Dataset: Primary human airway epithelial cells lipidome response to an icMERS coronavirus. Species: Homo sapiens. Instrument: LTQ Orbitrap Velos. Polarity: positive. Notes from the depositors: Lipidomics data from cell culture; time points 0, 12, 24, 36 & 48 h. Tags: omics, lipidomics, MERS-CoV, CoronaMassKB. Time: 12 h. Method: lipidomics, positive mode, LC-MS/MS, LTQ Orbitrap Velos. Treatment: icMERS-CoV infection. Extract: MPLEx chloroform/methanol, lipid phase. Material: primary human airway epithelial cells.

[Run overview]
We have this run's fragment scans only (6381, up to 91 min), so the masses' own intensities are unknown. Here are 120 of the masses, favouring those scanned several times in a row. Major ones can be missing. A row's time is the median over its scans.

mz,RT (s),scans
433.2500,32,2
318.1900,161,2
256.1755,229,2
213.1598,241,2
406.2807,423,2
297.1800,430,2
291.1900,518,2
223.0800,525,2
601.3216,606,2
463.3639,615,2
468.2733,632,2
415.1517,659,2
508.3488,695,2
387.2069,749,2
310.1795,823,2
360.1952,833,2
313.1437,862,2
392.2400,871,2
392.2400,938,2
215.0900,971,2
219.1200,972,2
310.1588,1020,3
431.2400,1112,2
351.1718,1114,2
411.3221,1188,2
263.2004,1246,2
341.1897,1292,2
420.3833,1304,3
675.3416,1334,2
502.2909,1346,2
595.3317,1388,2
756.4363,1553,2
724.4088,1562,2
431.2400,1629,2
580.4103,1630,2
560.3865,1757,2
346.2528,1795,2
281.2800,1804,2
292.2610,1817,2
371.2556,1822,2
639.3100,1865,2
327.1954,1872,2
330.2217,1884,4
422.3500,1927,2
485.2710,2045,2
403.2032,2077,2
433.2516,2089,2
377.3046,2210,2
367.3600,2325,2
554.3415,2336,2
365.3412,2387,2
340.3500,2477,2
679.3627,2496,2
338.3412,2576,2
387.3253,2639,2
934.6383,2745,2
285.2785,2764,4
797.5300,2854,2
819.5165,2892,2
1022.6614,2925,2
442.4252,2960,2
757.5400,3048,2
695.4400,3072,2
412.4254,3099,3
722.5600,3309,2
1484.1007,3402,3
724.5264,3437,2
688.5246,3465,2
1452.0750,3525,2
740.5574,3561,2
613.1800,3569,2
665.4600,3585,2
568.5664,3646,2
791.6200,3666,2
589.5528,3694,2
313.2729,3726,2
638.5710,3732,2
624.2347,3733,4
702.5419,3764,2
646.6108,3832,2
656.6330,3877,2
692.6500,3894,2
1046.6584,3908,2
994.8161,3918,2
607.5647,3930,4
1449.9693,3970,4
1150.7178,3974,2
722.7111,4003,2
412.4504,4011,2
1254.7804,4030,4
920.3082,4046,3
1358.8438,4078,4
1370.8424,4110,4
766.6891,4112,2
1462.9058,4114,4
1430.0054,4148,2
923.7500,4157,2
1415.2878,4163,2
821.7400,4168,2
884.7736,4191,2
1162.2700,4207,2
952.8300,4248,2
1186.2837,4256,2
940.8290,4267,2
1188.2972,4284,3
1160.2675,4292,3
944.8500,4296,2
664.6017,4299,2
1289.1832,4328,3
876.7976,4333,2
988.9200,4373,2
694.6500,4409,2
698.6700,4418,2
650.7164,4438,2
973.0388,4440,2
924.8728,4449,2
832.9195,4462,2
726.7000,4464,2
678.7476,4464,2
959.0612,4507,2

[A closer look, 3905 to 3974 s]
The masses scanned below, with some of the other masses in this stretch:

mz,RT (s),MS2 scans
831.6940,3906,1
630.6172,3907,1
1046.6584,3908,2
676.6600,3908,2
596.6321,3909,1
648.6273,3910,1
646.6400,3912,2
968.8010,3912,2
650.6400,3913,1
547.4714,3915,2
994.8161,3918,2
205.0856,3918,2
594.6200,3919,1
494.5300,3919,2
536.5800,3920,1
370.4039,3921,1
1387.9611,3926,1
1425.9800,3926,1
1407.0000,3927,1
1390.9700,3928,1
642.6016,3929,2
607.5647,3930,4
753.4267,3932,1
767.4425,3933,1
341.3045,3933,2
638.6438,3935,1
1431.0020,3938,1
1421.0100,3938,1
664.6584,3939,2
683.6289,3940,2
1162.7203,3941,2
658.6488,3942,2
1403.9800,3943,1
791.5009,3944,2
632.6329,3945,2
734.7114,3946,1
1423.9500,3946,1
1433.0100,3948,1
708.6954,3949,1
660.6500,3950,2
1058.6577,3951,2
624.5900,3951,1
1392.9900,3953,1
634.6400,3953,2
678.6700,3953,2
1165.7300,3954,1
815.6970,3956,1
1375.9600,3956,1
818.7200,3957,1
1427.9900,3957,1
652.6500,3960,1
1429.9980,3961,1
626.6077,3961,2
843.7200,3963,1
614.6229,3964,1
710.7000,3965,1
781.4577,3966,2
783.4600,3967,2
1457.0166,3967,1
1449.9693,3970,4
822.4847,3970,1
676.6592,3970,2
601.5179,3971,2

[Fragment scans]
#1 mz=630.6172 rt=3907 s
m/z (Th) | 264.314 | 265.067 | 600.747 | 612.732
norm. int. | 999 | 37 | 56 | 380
Best ion formula, uncertain: C42H80NO2+. A better scan would help confirm this. Much of the strong signal is not assigned to this ion.

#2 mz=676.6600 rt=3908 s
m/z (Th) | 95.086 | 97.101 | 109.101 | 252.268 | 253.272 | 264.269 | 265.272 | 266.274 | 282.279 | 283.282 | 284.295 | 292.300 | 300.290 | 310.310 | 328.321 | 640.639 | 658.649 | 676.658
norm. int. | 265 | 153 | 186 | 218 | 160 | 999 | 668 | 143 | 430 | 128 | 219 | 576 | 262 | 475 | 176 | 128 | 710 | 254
Cer 44:2;O2, C44H85NO3, [M+H]+; ceramide by its class-specific fragments. Sum composition; the individual chains are not resolved.
Peaks: 95.086 C7H11+; 97.101 C7H13+; 109.101 C8H13+; 252.268 C17H34N+; 264.269 C18H34N+; 282.279 C18H36NO+; 284.295 C18H38NO+; 292.300 C20H38N+; 300.290 C18H38NO2+; 310.310 C20H40NO+; 328.321 C20H42NO2+; 640.639 C44H82NO+ loss of 2 H2O; 658.649 C44H84NO2+ loss of H2O; 676.658 C44H86NO3+ (precursor)

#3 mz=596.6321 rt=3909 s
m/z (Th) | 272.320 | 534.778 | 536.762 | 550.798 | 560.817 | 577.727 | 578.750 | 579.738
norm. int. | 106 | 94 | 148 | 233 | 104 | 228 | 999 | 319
Likely inorganic or metal-containing ion.

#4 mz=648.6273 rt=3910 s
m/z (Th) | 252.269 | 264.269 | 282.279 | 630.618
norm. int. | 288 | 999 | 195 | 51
The fragments point to ceramide: Cer 18:1;O2/24:1, C42H81NO3, [M+H]+.
Peaks: 252.269 C17H34N+; 264.269 C18H34N+; 282.279 C18H36NO+; 630.618 C42H80NO2+ loss of H2O

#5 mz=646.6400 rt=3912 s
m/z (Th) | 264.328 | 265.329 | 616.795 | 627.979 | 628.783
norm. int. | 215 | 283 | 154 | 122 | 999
Likely inorganic or metal-containing ion.

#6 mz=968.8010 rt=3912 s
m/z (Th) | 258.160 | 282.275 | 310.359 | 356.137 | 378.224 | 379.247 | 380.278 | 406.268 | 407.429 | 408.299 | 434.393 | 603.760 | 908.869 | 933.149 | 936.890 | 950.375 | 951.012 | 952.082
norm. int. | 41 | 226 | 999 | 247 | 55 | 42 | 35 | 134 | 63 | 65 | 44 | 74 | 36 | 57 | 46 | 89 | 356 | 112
Best ion formula, uncertain: C57H111NO8P+. A better scan would help confirm this.
Peaks: 356.137 C17H25O6P+•; 379.247 C22H35O5+

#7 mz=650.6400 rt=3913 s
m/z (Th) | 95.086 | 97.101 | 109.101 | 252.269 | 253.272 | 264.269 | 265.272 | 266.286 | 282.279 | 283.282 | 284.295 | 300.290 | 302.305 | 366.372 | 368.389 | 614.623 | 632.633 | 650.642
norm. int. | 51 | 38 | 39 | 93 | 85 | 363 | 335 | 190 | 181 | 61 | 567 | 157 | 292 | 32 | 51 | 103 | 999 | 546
Cer 18:1;O2/24:0, C42H83NO3, [M+H]+; ceramide by its class-specific fragments.
Peaks: 95.086 C7H11+; 252.269 C17H34N+; 264.269 C18H34N+; 282.279 C18H36NO+; 284.295 C18H38NO+; 300.290 C18H38NO2+; 302.305 C18H40NO2+; 368.389 C24H50NO+; 614.623 C42H80NO+ loss of 2 H2O; 632.633 C42H82NO2+ loss of H2O; 650.642 C42H84NO3+ (precursor)

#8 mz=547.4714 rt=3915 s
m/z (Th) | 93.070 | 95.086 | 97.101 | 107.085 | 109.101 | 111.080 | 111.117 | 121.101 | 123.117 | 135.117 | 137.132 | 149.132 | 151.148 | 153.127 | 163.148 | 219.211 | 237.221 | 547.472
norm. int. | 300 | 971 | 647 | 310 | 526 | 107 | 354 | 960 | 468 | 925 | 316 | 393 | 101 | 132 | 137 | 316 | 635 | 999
Ion C35H63O4+, likely [M+H-H2O]+ of C35H64O5; structure open. Likely class: Glycerolipids.
Peaks: 93.070 C7H9+; 95.086 C7H11+; 97.101 C7H13+; 107.085 C8H11+; 109.101 C8H13+; 111.080 C7H11O+; 111.117 C8H15+; 121.101 C9H13+; 123.117 C9H15+; 135.117 C10H15+; 137.132 C10H17+; 149.132 C11H17+; 151.148 C11H19+; 153.127 C10H17O+; 163.148 C12H19+; 219.211 C16H27+; 237.221 C16H29O+; 547.472 C35H63O4+ (precursor)

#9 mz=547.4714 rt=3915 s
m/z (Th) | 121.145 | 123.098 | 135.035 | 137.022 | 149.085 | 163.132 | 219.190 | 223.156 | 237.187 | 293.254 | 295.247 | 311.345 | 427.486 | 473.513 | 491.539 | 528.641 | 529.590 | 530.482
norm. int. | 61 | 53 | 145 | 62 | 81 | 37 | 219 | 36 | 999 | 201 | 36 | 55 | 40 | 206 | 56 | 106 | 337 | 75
The ion is C35H63O4+. A better scan would help confirm this.

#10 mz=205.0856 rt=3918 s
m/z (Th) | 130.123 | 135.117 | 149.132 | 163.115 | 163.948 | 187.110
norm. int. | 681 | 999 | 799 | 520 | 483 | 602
Best ion formula, uncertain: C12H13O3+. A better scan would help confirm this.

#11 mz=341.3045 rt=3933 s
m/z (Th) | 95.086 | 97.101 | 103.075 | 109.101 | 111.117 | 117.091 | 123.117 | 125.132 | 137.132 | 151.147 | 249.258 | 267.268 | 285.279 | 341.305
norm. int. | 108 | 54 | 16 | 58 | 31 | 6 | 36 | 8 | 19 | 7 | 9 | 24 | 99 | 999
The ion is C21H41O3+. Likely class: Glycerolipids.
Peaks: 95.086 C7H11+; 97.101 C7H13+; 103.075 C5H11O2+; 109.101 C8H13+; 111.117 C8H15+; 117.091 C6H13O2+; 123.117 C9H15+; 125.132 C9H17+; 137.132 C10H17+; 151.147 C11H19+; 249.258 C18H33+ loss of C3H8O3; 267.268 C18H35O+ loss of C3H6O2; 285.279 C18H37O2+ loss of C3H4O; 341.305 C21H41O3+ (precursor)

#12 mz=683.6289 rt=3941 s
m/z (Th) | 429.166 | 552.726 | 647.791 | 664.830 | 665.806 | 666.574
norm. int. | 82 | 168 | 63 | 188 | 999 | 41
Likely inorganic or metal-containing ion.

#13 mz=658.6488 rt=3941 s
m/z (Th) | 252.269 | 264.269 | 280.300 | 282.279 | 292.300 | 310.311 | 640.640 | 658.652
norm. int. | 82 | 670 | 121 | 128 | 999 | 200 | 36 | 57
ceramide; Cer 44:2;O2; C44H85NO3; [M+H-H2O]+.
Peaks: 252.269 C17H34N+; 264.269 C18H34N+; 280.300 C19H38N+; 282.279 C18H36NO+; 292.300 C20H38N+; 310.311 C20H40NO+; 658.652 C44H84NO2+ (precursor)

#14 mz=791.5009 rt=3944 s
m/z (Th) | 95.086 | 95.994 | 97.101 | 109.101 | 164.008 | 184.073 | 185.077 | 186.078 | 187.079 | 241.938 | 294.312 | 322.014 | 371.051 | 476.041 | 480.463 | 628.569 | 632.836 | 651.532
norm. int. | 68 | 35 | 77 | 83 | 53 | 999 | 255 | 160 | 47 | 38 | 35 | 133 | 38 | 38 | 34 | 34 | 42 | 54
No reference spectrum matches. Formula: undetermined. Small ions: 109.101 C8H13+, 97.101 C7H13+, 95.086 C7H11+.

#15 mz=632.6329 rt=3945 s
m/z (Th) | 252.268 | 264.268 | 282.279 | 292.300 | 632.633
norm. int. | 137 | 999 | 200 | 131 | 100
The fragments point to ceramide: Cer 18:1;O2/24:0, C42H83NO3, [M+H-H2O]+.
Peaks: 252.268 C17H34N+; 264.268 C18H34N+; 282.279 C18H36NO+; 292.300 C20H38N+; 632.633 C42H82NO2+ (precursor)

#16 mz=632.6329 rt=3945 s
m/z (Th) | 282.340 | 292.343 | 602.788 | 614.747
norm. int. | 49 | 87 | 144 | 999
The ion is C42H82NO2+. A better scan would help confirm this. Much of the strong signal is not assigned to this ion.

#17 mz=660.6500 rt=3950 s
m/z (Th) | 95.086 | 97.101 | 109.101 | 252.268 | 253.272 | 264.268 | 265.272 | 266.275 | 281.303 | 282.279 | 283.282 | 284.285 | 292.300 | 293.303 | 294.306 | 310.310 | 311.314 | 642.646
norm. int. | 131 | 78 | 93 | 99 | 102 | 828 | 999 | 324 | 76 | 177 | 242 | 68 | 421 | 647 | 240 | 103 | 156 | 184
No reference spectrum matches. Formula: undetermined. Small ions: 109.101 C8H13+, 97.101 C7H13+, 95.086 C7H11+.

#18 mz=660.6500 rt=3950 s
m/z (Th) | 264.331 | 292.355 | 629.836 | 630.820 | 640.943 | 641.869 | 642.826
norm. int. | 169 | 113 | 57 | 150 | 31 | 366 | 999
Likely inorganic or metal-containing ion.

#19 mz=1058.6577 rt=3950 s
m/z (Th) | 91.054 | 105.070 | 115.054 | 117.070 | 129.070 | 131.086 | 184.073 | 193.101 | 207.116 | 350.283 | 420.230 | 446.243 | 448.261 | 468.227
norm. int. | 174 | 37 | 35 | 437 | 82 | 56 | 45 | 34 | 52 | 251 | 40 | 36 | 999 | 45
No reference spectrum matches. Formula: undetermined. Small ions: 131.086 C10H11+, 129.070 C10H9+, 117.070 C9H9+, 91.054 C7H7+.

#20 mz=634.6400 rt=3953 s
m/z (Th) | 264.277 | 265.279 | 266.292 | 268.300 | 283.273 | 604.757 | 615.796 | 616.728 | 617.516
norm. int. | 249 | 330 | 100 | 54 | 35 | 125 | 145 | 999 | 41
Best ion formula, uncertain: C42H82NO2+. The selected precursor is its M+2 isotope peak.

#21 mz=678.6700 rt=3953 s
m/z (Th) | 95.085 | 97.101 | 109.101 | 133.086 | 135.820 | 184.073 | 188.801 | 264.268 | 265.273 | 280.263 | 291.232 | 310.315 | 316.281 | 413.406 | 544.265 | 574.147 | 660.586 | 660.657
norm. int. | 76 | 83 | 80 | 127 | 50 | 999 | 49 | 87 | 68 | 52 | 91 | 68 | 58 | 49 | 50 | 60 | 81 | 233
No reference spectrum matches. Formula: undetermined. Small ions: 109.101 C8H13+, 97.101 C7H13+, 95.085 C7H11+.

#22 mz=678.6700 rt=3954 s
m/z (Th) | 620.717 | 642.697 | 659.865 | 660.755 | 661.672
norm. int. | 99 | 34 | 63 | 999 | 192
Likely inorganic or metal-containing ion.

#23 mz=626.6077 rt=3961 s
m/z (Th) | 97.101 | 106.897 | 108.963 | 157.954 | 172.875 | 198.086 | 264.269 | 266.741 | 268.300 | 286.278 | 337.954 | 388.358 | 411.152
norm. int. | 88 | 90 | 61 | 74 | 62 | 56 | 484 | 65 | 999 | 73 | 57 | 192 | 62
The ion is C39H80NO4+.
Peaks: 97.101 C7H13+; 264.269 C18H34N+; 268.300 C18H38N+

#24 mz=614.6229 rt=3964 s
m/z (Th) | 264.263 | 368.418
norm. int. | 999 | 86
Best ion formula, uncertain: C42H80NO+. Much of the strong signal is not assigned to this ion.

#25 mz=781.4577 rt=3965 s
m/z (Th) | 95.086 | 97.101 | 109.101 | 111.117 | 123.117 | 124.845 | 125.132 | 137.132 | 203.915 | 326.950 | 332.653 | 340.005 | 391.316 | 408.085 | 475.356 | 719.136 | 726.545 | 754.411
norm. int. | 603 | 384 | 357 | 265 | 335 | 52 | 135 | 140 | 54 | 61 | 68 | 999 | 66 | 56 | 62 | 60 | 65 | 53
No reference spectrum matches. Formula: undetermined. Small ions: 137.132 C10H17+, 125.132 C9H17+, 123.117 C9H15+, 111.117 C8H15+, 109.101 C8H13+, 97.101 C7H13+, 95.086 C7H11+.

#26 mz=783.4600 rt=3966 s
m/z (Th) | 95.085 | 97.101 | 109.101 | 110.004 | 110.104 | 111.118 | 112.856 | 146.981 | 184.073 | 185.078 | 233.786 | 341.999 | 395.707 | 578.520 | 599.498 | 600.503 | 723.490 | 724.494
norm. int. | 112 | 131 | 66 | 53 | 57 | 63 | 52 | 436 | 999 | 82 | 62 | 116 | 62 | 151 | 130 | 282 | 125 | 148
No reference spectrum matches. Formula: undetermined. Small ions: 109.101 C8H13+, 97.101 C7H13+, 95.085 C7H11+.

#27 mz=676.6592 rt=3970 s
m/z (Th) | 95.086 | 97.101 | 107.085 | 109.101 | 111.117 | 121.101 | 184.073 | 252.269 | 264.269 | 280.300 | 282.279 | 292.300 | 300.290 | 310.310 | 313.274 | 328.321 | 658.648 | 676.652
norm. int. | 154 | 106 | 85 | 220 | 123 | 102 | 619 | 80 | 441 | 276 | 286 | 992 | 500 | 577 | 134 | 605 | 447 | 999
Lipid: Cer 44:2;O2 (C44H85NO3, [M+H]+).
Peaks: 95.086 C7H11+; 97.101 C7H13+; 107.085 C8H11+; 109.101 C8H13+; 111.117 C8H15+; 121.101 C9H13+; 252.269 C17H34N+; 264.269 C18H34N+; 280.300 C19H38N+; 282.279 C18H36NO+; 292.300 C20H38N+; 300.290 C18H38NO2+; 310.310 C20H40NO+; 313.274 C19H37O3+; 328.321 C20H42NO2+; 658.648 C44H84NO2+ loss of H2O

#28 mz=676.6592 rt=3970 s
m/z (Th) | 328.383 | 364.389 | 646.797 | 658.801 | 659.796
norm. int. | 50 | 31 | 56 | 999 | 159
The ion is C44H86NO3+. A better scan would help confirm this. Much of the strong signal is not assigned to this ion.

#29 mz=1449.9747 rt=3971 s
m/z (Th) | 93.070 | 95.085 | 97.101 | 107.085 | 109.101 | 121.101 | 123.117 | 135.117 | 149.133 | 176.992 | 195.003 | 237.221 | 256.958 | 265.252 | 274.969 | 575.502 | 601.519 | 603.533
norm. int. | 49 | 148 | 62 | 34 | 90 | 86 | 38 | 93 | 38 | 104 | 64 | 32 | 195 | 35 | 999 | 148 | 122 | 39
Best ion formula, uncertain: C79H144NaO17P2+.
Peaks: 93.070 C7H9+; 95.085 C7H11+; 97.101 C7H13+; 109.101 C8H13+; 121.101 C9H13+; 135.117 C10H15+; 176.992 C3H7NaO5P+; 195.003 C3H9NaO6P+; 256.958 C3H8NaO8P2+; 274.969 C3H10NaO9P2+

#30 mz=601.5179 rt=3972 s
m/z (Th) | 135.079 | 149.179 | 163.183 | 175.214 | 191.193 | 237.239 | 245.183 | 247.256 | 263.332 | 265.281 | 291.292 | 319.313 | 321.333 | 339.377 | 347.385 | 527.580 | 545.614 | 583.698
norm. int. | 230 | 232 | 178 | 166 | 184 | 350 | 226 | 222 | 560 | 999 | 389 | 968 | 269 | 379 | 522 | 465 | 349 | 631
Best ion formula, uncertain: C39H69O4+. A better scan would help confirm this.

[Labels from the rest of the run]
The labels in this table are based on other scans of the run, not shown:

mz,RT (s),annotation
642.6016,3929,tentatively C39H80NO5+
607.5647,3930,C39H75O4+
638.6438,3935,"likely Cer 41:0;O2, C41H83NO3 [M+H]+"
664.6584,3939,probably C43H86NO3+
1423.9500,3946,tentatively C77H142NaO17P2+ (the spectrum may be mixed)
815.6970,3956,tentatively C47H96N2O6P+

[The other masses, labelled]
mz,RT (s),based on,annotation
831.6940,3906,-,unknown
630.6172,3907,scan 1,tentatively C42H80NO2+ (the spectrum may be mixed)
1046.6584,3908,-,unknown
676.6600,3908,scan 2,"Cer 44:2;O2, C44H85NO3 [M+H]+"
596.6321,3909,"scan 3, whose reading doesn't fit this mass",unknown
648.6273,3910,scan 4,"Cer 18:1;O2/24:1, C42H81NO3 [M+H]+"
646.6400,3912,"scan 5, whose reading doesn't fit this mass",unknown
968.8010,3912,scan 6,tentatively C57H111NO8P+
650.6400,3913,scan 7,"Cer 18:1;O2/24:0, C42H83NO3 [M+H]+"
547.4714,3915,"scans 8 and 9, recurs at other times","probably C35H64O5 [M+H-H2O]+ (perhaps background, or a peak's tail)"
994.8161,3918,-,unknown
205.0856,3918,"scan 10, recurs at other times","tentatively C12H13O3+ (perhaps background, or a peak's tail)"
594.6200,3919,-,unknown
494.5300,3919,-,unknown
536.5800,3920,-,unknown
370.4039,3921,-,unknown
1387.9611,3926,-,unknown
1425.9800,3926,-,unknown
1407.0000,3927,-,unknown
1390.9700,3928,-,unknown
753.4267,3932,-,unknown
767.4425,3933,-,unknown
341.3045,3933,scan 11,C21H41O3+
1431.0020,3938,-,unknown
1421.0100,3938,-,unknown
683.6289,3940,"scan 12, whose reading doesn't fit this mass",unknown
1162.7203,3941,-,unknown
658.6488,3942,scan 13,"Cer 44:2;O2, C44H85NO3 [M+H-H2O]+"
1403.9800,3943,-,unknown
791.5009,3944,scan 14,unknown
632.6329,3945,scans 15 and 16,"Cer 18:1;O2/24:0, C42H83NO3 [M+H-H2O]+"
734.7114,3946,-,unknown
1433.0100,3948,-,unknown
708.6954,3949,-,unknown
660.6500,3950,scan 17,unknown
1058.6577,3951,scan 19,unknown
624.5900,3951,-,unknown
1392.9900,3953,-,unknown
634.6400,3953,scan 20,perhaps an isotope peak of C42H82NO2+
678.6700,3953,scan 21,unknown
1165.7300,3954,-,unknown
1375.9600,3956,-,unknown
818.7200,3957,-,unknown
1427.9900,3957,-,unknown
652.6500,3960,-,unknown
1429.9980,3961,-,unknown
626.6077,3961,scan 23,C39H80NO4+
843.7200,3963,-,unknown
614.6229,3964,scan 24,tentatively C42H80NO+ (the spectrum may be mixed)
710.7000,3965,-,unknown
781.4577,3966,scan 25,unknown
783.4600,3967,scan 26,unknown
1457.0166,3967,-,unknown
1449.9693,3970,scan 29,tentatively C79H144NaO17P2+
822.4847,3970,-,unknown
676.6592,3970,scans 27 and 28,"Cer 44:2;O2, C44H85NO3 [M+H]+"
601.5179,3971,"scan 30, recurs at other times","tentatively C39H69O4+ (perhaps background, or a peak's tail)"